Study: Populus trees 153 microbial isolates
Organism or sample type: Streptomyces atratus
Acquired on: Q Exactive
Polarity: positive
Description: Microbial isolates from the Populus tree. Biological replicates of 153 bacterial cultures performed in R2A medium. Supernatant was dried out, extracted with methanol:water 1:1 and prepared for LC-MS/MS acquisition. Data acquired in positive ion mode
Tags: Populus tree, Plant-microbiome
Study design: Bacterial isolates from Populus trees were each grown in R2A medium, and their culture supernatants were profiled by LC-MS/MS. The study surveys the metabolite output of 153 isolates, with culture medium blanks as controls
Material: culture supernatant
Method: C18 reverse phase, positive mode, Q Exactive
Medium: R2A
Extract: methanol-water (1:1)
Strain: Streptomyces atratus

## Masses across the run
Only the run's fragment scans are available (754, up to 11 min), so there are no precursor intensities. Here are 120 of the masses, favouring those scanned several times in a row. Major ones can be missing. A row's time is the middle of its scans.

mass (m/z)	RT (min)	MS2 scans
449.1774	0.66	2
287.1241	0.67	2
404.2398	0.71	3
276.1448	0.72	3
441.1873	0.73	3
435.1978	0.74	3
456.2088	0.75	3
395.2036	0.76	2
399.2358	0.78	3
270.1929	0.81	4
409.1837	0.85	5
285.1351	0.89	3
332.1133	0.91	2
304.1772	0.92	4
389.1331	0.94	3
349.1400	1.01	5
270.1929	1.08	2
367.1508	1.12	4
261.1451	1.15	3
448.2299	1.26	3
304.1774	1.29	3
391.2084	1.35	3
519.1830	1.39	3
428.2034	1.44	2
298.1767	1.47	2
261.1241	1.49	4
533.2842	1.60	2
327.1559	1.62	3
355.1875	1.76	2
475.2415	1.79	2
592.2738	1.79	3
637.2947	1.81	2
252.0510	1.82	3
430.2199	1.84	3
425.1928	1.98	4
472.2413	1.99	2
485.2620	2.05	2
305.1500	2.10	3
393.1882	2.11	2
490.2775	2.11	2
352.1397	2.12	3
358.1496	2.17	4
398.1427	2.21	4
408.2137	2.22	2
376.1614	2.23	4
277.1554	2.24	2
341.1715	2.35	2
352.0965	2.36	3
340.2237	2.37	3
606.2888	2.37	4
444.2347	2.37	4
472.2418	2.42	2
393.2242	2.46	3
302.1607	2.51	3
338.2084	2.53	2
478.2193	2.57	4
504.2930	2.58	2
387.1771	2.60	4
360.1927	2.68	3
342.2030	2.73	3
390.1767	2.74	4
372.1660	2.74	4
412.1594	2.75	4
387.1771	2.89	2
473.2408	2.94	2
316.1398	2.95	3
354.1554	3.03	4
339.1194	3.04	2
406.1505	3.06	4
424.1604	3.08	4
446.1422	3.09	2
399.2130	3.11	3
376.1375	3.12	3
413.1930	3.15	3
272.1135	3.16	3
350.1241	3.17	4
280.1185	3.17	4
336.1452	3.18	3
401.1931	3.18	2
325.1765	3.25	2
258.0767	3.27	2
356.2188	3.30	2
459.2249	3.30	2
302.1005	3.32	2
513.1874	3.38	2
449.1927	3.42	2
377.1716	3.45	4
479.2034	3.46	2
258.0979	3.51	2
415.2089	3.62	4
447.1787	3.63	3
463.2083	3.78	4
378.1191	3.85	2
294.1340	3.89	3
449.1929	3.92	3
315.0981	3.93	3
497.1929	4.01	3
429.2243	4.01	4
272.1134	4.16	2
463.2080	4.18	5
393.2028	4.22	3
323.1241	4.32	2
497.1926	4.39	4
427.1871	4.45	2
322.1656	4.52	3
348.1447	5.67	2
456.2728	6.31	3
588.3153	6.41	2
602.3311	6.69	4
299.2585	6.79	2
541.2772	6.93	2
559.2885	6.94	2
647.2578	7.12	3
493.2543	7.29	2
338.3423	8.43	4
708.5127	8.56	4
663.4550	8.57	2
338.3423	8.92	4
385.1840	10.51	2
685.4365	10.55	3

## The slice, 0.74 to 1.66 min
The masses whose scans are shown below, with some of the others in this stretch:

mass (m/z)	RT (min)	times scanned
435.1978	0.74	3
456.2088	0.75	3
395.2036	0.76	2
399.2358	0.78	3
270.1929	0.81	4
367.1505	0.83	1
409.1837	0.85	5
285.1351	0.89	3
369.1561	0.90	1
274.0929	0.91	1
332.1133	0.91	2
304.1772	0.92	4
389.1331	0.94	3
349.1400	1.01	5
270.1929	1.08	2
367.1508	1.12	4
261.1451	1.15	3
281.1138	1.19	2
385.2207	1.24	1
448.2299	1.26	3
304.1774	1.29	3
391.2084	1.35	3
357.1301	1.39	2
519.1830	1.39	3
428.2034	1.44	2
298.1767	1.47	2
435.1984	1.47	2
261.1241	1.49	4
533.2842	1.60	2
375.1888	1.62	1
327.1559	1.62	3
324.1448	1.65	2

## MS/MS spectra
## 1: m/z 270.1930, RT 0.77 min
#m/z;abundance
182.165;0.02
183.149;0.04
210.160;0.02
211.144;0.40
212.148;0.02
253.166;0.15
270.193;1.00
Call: Ion C12H24N5O2+, likely [M+H]+ of C12H23N5O2; structure open.
Peak formulas, by exact mass:
- 183.149 C10H19N2O+ (loss of C2H5N3O)
- 210.160 C11H20N3O+ (loss of CH4N2O)
- 211.144 C11H19N2O2+ (loss of CH5N3)
- 253.166 C12H21N4O2+ (loss of NH3)
- 270.193 precursor
Structure candidates for C12H23N5O2 [M+H]+, most likely first:
- cyclo(L-Leu-Arg), CC(C)CC1NC(=O)C(CCCNC(=N)N)NC1=O, p=0.43
- CCC(C)C1NC(=O)C(CCCNC(=N)N)NC1=O (in silico), p=0.04
- other, p=0.53

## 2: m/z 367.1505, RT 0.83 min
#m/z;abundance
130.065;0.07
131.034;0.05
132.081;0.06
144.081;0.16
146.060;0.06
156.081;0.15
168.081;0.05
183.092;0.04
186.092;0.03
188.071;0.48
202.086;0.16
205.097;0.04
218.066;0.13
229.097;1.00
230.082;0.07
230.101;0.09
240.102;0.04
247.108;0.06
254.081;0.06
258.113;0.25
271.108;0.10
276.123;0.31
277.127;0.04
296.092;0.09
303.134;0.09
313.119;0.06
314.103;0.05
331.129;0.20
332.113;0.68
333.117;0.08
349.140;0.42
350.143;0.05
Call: [M+H]+ of C17H22N2O7; probably 1-beta-D-Glucopyranosyl-L-tryptophan, NC(Cc1cn(C2OC(CO)C(O)C(O)C2O)c2ccccc12)C(=O)O or a near isomer.
Peak formulas, by exact mass:
- 130.065 C9H8N+
- 131.034 C5H7O4+
- 132.081 C9H10N+
- 144.081 C10H10N+
- 146.060 C9H8NO+
- 156.081 C11H10N+
- 168.081 C12H10N+
- 183.092 C12H11N2+
- 188.071 C11H10NO2+
- 202.086 C12H12NO2+
- 205.097 C11H13N2O2+
- 218.066 C8H12NO6+
- 229.097 C13H13N2O2+
- 230.082 C13H12NO3+
- 240.102 C15H14NO2+
- 247.108 C13H15N2O3+
- 254.081 C15H12NO3+
- 258.113 C15H16NO3+
- 271.108 C15H15N2O3+
- 276.123 C15H18NO4+ (loss of C2H5NO3)
- 296.092 C17H14NO4+
- 303.134 C16H19N2O4+ (loss of CH2O2 + H2O)
- 313.119 C17H17N2O4+ (loss of 3 H2O)
- 314.103 C17H16NO5+ (loss of 2 H2O + NH3)
- 331.129 C17H19N2O5+ (loss of 2 H2O)
- 332.113 C17H18NO6+ (loss of H2O + NH3)
- 349.140 C17H21N2O6+ (loss of H2O)

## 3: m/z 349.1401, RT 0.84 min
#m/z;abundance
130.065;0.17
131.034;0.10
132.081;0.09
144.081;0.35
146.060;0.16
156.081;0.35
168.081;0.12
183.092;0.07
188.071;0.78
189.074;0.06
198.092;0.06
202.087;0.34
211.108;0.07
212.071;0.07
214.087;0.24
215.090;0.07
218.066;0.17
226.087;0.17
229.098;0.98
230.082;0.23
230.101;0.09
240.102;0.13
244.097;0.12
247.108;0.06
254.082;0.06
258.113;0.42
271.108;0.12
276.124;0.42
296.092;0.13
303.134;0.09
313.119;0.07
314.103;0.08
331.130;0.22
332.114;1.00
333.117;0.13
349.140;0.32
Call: Composition C17H21N2O6+; not identified further.
Peak formulas, by exact mass:
- 130.065 C9H8N+
- 131.034 C5H7O4+
- 132.081 C9H10N+
- 144.081 C10H10N+
- 146.060 C9H8NO+
- 156.081 C11H10N+
- 168.081 C12H10N+
- 183.092 C12H11N2+
- 188.071 C11H10NO2+
- 198.092 C13H12NO+
- 202.087 C12H12NO2+
- 211.108 C10H15N2O3+
- 212.071 C13H10NO2+
- 214.087 C13H12NO2+
- 218.066 C8H12NO6+
- 226.087 C14H12NO2+
- 229.098 C13H13N2O2+
- 230.082 C13H12NO3+
- 240.102 C15H14NO2+
- 244.097 C14H14NO3+
- 247.108 C13H15N2O3+
- 254.082 C15H12NO3+
- 258.113 C15H16NO3+ (loss of C2H5NO3)
- 271.108 C15H15N2O3+ (loss of C2H6O3)
- 276.124 C15H18NO4+ (loss of C2H3NO2)
- 296.092 C17H14NO4+ (loss of 2 H2O + NH3)
- 303.134 C16H19N2O4+ (loss of CH2O2)
- 313.119 C17H17N2O4+ (loss of 2 H2O)
- 314.103 C17H16NO5+ (loss of H2O + NH3)
- 331.130 C17H19N2O5+ (loss of H2O)
- 332.114 C17H18NO6+ (loss of NH3)
- 349.140 precursor

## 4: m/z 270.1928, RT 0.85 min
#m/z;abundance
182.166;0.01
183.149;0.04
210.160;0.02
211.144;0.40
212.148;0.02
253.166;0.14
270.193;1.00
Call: Ion C12H24N5O2+, likely [M+H]+ of C12H23N5O2; structure open.
Peak formulas, by exact mass:
- 183.149 C10H19N2O+ (loss of C2H5N3O)
- 210.160 C11H20N3O+ (loss of CH4N2O)
- 211.144 C11H19N2O2+ (loss of CH5N3)
- 253.166 C12H21N4O2+ (loss of NH3)
- 270.193 precursor
Structure candidates for C12H23N5O2 [M+H]+, most likely first:
- cyclo(L-Leu-Arg), CC(C)CC1NC(=O)C(CCCNC(=N)N)NC1=O, p=0.43
- CCC(C)C1NC(=O)C(CCCNC(=N)N)NC1=O (in silico), p=0.04
- other, p=0.53

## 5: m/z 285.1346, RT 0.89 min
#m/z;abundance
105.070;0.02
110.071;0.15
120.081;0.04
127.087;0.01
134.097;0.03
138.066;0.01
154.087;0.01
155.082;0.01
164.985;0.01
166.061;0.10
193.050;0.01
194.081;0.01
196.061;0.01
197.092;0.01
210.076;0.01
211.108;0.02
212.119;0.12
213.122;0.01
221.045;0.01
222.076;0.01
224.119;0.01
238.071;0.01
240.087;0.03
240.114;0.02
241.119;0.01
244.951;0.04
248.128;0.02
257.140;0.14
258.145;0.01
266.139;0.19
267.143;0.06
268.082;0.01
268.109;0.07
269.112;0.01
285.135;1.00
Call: Ion formula probably C15H17N4O2+.
Peak formulas, by exact mass:
- 105.070 C8H9+
- 110.071 C5H8N3+
- 127.087 C6H11N2O+
- 134.097 C9H12N+
- 138.066 C6H8N3O+
- 155.082 C7H11N2O2+
- 166.061 C7H8N3O2+
- 212.119 C13H14N3+ (loss of C2H3NO2)
- 224.119 C14H14N3+ (loss of CH3NO2)
- 240.114 C14H14N3O+ (loss of CH3NO)
- 257.140 C14H17N4O+ (loss of CO)
- 268.109 C15H14N3O2+ (loss of NH3)
- 285.135 precursor
Structure candidates for C15H16N4O2 [M+H]+, most likely first:
- CYCLO(-HIS-PHE), O=C1NC(Cc2cnc[nH]2)C(=O)NC1Cc1ccccc1, p=0.34
- other, p=0.66

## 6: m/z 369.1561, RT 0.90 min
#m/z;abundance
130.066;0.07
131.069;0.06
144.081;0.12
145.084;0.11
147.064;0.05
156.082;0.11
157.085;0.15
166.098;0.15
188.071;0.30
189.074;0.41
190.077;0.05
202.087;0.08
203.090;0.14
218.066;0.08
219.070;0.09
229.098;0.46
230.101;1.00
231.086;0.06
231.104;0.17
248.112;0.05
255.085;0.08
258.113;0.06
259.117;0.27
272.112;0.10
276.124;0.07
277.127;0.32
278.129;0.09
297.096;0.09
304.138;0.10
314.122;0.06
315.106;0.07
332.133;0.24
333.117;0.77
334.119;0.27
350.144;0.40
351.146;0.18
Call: Ion C19H21N4O4+, likely [M+H]+ of C19H20N4O4; structure open.
Peak formulas, by exact mass:
- 130.066 C9H8N+
- 144.081 C10H10N+
- 156.082 C11H10N+
- 166.098 C8H12N3O+
- 188.071 C11H10NO2+
- 202.087 C12H12NO2+
- 229.098 C13H13N2O2+
- 230.101 C8H14N4O4+•
- 258.113 C15H16NO3+
- 276.124 C15H18NO4+ (loss of C4H3N3)

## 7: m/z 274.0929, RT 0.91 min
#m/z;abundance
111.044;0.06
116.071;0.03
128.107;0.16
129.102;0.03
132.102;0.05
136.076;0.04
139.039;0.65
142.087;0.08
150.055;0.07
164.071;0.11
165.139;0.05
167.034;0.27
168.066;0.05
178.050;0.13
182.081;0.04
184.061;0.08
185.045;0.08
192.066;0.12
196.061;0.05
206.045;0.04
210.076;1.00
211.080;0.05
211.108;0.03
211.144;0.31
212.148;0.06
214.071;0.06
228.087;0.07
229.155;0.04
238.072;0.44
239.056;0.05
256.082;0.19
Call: Ion C11H16NO7+, likely [M+H]+ of C11H15NO7; structure open.
Peak formulas, by exact mass:
- 111.044 C6H7O2+
- 128.107 C7H14NO+
- 136.076 C8H10NO+
- 139.039 C7H7O3+
- 142.087 C7H12NO2+
- 150.055 C8H8NO2+
- 164.071 C9H10NO2+
- 167.034 C8H7O4+
- 168.066 C8H10NO3+
- 178.050 C9H8NO3+
- 182.081 C9H12NO3+ (loss of C2H4O4)
- 184.061 C8H10NO4+ (loss of C3H6O3)
- 185.045 C8H9O5+ (loss of C3H7NO2)
- 192.066 C10H10NO3+
- 196.061 C9H10NO4+ (loss of C2H6O3)
- 210.076 C10H12NO4+ (loss of CH2O2 + H2O)
- 214.071 C9H12NO5+ (loss of C2H4O2)
- 228.087 C10H14NO5+ (loss of CH2O2)
- 238.072 C11H12NO5+ (loss of 2 H2O)
- 239.056 C11H11O6+ (loss of H2O + NH3)
- 256.082 C11H14NO6+ (loss of H2O)

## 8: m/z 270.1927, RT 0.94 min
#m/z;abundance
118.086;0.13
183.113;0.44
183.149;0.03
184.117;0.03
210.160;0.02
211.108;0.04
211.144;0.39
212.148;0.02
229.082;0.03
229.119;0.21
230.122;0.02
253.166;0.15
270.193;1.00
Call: Ion C12H24N5O2+, likely [M+H]+ of C12H23N5O2; structure open.
Peak formulas, by exact mass:
- 118.086 C5H12NO2+
- 183.113 C9H15N2O2+ (loss of C3H9N3)
- 183.149 C10H19N2O+ (loss of C2H5N3O)
- 210.160 C11H20N3O+ (loss of CH4N2O)
- 211.144 C11H19N2O2+ (loss of CH5N3)
- 253.166 C12H21N4O2+ (loss of NH3)
- 270.193 precursor
Structure candidates for C12H23N5O2 [M+H]+, most likely first:
- cyclo(L-Leu-Arg), CC(C)CC1NC(=O)C(CCCNC(=N)N)NC1=O, p=0.50
- CCC(C)C1NC(=O)C(CCCNC(=N)N)NC1=O (in silico), p=0.06
- other, p=0.44

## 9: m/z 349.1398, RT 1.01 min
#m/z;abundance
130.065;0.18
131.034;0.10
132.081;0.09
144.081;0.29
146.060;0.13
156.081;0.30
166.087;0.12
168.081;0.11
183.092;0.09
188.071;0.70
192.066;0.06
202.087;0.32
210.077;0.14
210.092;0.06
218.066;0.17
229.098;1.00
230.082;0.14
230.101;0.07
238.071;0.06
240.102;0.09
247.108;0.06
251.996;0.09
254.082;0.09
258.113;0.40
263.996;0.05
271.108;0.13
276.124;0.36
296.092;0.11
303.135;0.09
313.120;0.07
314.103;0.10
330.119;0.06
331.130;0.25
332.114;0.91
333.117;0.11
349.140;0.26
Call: Composition C17H21N2O6+; not identified further.
Peak formulas, by exact mass:
- 130.065 C9H8N+
- 131.034 C5H7O4+
- 132.081 C9H10N+
- 144.081 C10H10N+
- 146.060 C9H8NO+
- 156.081 C11H10N+
- 166.087 C9H12NO2+
- 168.081 C12H10N+
- 183.092 C12H11N2+
- 188.071 C11H10NO2+
- 192.066 C10H10NO3+
- 202.087 C12H12NO2+
- 210.077 C10H12NO4+
- 210.092 C14H12NO+
- 218.066 C8H12NO6+
- 229.098 C13H13N2O2+
- 230.082 C13H12NO3+
- 238.071 C11H12NO5+
- 240.102 C15H14NO2+
- 247.108 C13H15N2O3+
- 254.082 C15H12NO3+
- 258.113 C15H16NO3+ (loss of C2H5NO3)
- 271.108 C15H15N2O3+ (loss of C2H6O3)
- 276.124 C15H18NO4+ (loss of C2H3NO2)
- 296.092 C17H14NO4+ (loss of 2 H2O + NH3)
- 303.135 C16H19N2O4+ (loss of CH2O2)
- 313.120 C17H17N2O4+ (loss of 2 H2O)
- 314.103 C17H16NO5+ (loss of H2O + NH3)
- 331.130 C17H19N2O5+ (loss of H2O)
- 332.114 C17H18NO6+ (loss of NH3)
- 349.140 precursor

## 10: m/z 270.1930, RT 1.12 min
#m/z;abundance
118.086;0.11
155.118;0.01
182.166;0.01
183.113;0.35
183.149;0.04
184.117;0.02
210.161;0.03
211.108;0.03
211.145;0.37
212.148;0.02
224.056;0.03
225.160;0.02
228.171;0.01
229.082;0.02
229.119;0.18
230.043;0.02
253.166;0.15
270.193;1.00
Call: Ion C12H24N5O2+, likely [M+H]+ of C12H23N5O2; structure open.
Peak formulas, by exact mass:
- 118.086 C5H12NO2+
- 183.113 C9H15N2O2+ (loss of C3H9N3)
- 183.149 C10H19N2O+ (loss of C2H5N3O)
- 210.161 C11H20N3O+ (loss of CH4N2O)
- 211.145 C11H19N2O2+ (loss of CH5N3)
- 253.166 C12H21N4O2+ (loss of NH3)
- 270.193 precursor
Structure candidates for C12H23N5O2 [M+H]+, most likely first:
- cyclo(L-Leu-Arg), CC(C)CC1NC(=O)C(CCCNC(=N)N)NC1=O, p=0.50
- CCC(C)C1NC(=O)C(CCCNC(=N)N)NC1=O (in silico), p=0.06
- other, p=0.44

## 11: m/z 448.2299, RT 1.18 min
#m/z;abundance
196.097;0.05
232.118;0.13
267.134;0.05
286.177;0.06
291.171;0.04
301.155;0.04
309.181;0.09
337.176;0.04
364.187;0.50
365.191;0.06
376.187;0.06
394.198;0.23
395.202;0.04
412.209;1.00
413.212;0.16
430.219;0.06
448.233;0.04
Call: Ion C19H34N3O9+, likely [M+H]+ of C19H33N3O9; structure open. Class: Carboxylic acids and derivatives.
Peak formulas, by exact mass:
- 196.097 C10H14NO3+
- 232.118 C10H18NO5+
- 267.134 C13H19N2O4+
- 286.177 C13H24N3O4+
- 309.181 C16H25N2O4+
- 337.176 C17H25N2O5+
- 364.187 C18H26N3O5+
- 376.187 C19H26N3O5+
- 394.198 C19H28N3O6+ (loss of 3 H2O)
- 412.209 C19H30N3O7+ (loss of 2 H2O)
- 430.219 C19H32N3O8+ (loss of H2O)
- 448.233 precursor

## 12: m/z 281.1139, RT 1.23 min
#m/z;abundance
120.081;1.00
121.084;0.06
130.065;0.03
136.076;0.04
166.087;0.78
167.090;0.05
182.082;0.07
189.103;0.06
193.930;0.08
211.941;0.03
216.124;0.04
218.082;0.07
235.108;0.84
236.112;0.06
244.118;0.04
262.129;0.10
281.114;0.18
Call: Formula C13H16N2O5, ion [M+H]+. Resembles Asp-Phe (NC(CC(=O)O)C(=O)NC(Cc1ccccc1)C(=O)O) but not peak for peak; possibly an isomer.
Peak formulas, by exact mass:
- 130.065 C9H8N+
- 166.087 C9H12NO2+
- 235.108 C12H15N2O3+ (loss of CH2O2)
- 281.114 precursor

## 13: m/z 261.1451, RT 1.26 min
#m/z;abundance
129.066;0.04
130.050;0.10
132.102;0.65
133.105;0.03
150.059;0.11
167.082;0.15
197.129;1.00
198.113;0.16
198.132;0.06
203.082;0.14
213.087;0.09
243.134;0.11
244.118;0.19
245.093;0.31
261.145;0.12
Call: Ion C11H21N2O5+, likely [M+H]+ of C11H20N2O5; structure open.
Peak formulas, by exact mass:
- 130.050 C5H8NO3+
- 132.102 C6H14NO2+
- 167.082 C8H11N2O2+
- 197.129 C10H17N2O2+ (loss of CH2O2 + H2O)
- 198.113 C10H16NO3+ (loss of CH5NO2)
- 213.087 C9H13N2O4+
- 243.134 C11H19N2O4+ (loss of H2O)
- 244.118 C11H18NO5+ (loss of NH3)
- 261.145 precursor
Structure candidates for C11H20N2O5 [M+H]+, most likely first:
- gamma-Glutamylleucine, CC(C)CC(NC(=O)CCC(N)C(=O)O)C(=O)O, p=0.06
- gamma-Glu-Ile, CCC(C)C(NC(=O)CCC(N)C(=O)O)C(=O)O, p=0.05
- other, p=0.89

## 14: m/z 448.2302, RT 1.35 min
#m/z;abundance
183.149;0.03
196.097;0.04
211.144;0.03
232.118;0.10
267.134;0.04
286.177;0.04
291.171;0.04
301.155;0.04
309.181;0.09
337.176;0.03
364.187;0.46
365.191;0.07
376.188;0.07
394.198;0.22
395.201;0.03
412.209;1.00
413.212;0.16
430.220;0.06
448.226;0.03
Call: Ion C19H34N3O9+, likely [M+H]+ of C19H33N3O9; structure open. Class: Carboxylic acids and derivatives.
Peak formulas, by exact mass:
- 196.097 C10H14NO3+
- 232.118 C10H18NO5+
- 267.134 C13H19N2O4+
- 286.177 C13H24N3O4+
- 309.181 C16H25N2O4+
- 364.187 C18H26N3O5+
- 376.188 C19H26N3O5+
- 394.198 C19H28N3O6+ (loss of 3 H2O)
- 412.209 C19H30N3O7+ (loss of 2 H2O)
- 430.220 C19H32N3O8+ (loss of H2O)
- 448.226 precursor

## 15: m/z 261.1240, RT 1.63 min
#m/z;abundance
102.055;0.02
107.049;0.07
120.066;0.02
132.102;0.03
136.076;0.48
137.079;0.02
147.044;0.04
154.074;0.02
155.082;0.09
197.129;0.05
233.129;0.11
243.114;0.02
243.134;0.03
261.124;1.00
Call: Composition C14H17N2O3+; not identified further.
Peak formulas, by exact mass:
- 107.049 C7H7O+
- 136.076 C8H10NO+
- 147.044 C9H7O2+
- 155.082 C7H11N2O2+
- 233.129 C13H17N2O2+ (loss of CO)
- 261.124 precursor

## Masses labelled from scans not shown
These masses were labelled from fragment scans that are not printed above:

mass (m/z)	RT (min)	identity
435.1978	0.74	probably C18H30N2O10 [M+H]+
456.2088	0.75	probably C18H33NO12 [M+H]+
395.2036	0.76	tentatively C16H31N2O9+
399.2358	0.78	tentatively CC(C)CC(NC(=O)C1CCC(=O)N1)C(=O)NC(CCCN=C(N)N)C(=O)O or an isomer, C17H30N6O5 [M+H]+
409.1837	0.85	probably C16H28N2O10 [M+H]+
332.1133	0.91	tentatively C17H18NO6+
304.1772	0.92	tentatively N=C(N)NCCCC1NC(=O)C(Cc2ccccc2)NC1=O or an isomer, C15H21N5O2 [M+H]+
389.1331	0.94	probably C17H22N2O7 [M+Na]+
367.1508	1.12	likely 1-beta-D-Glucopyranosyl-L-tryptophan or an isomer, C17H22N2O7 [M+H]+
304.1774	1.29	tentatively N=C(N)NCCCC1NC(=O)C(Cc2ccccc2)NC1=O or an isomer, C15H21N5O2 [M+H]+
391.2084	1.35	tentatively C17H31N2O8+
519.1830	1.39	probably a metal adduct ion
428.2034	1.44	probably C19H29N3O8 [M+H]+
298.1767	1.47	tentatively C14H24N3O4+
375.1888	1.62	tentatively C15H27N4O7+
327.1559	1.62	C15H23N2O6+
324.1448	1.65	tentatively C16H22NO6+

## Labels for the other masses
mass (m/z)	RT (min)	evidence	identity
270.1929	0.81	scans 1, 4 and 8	probably C12H23N5O2 [M+H]+
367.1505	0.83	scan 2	likely 1-beta-D-Glucopyranosyl-L-tryptophan or an isomer, C17H22N2O7 [M+H]+
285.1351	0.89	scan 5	tentatively C15H17N4O2+
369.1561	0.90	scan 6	probably C19H20N4O4 [M+H]+
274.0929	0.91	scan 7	probably C11H15NO7 [M+H]+
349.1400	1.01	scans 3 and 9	C17H21N2O6+
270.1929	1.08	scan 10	probably C12H23N5O2 [M+H]+
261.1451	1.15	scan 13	probably C11H20N2O5 [M+H]+
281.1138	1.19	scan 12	tentatively Asp-Phe or an isomer, C13H16N2O5 [M+H]+
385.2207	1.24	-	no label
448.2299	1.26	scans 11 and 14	probably C19H33N3O9 [M+H]+
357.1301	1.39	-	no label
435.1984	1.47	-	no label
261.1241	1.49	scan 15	C14H17N2O3+
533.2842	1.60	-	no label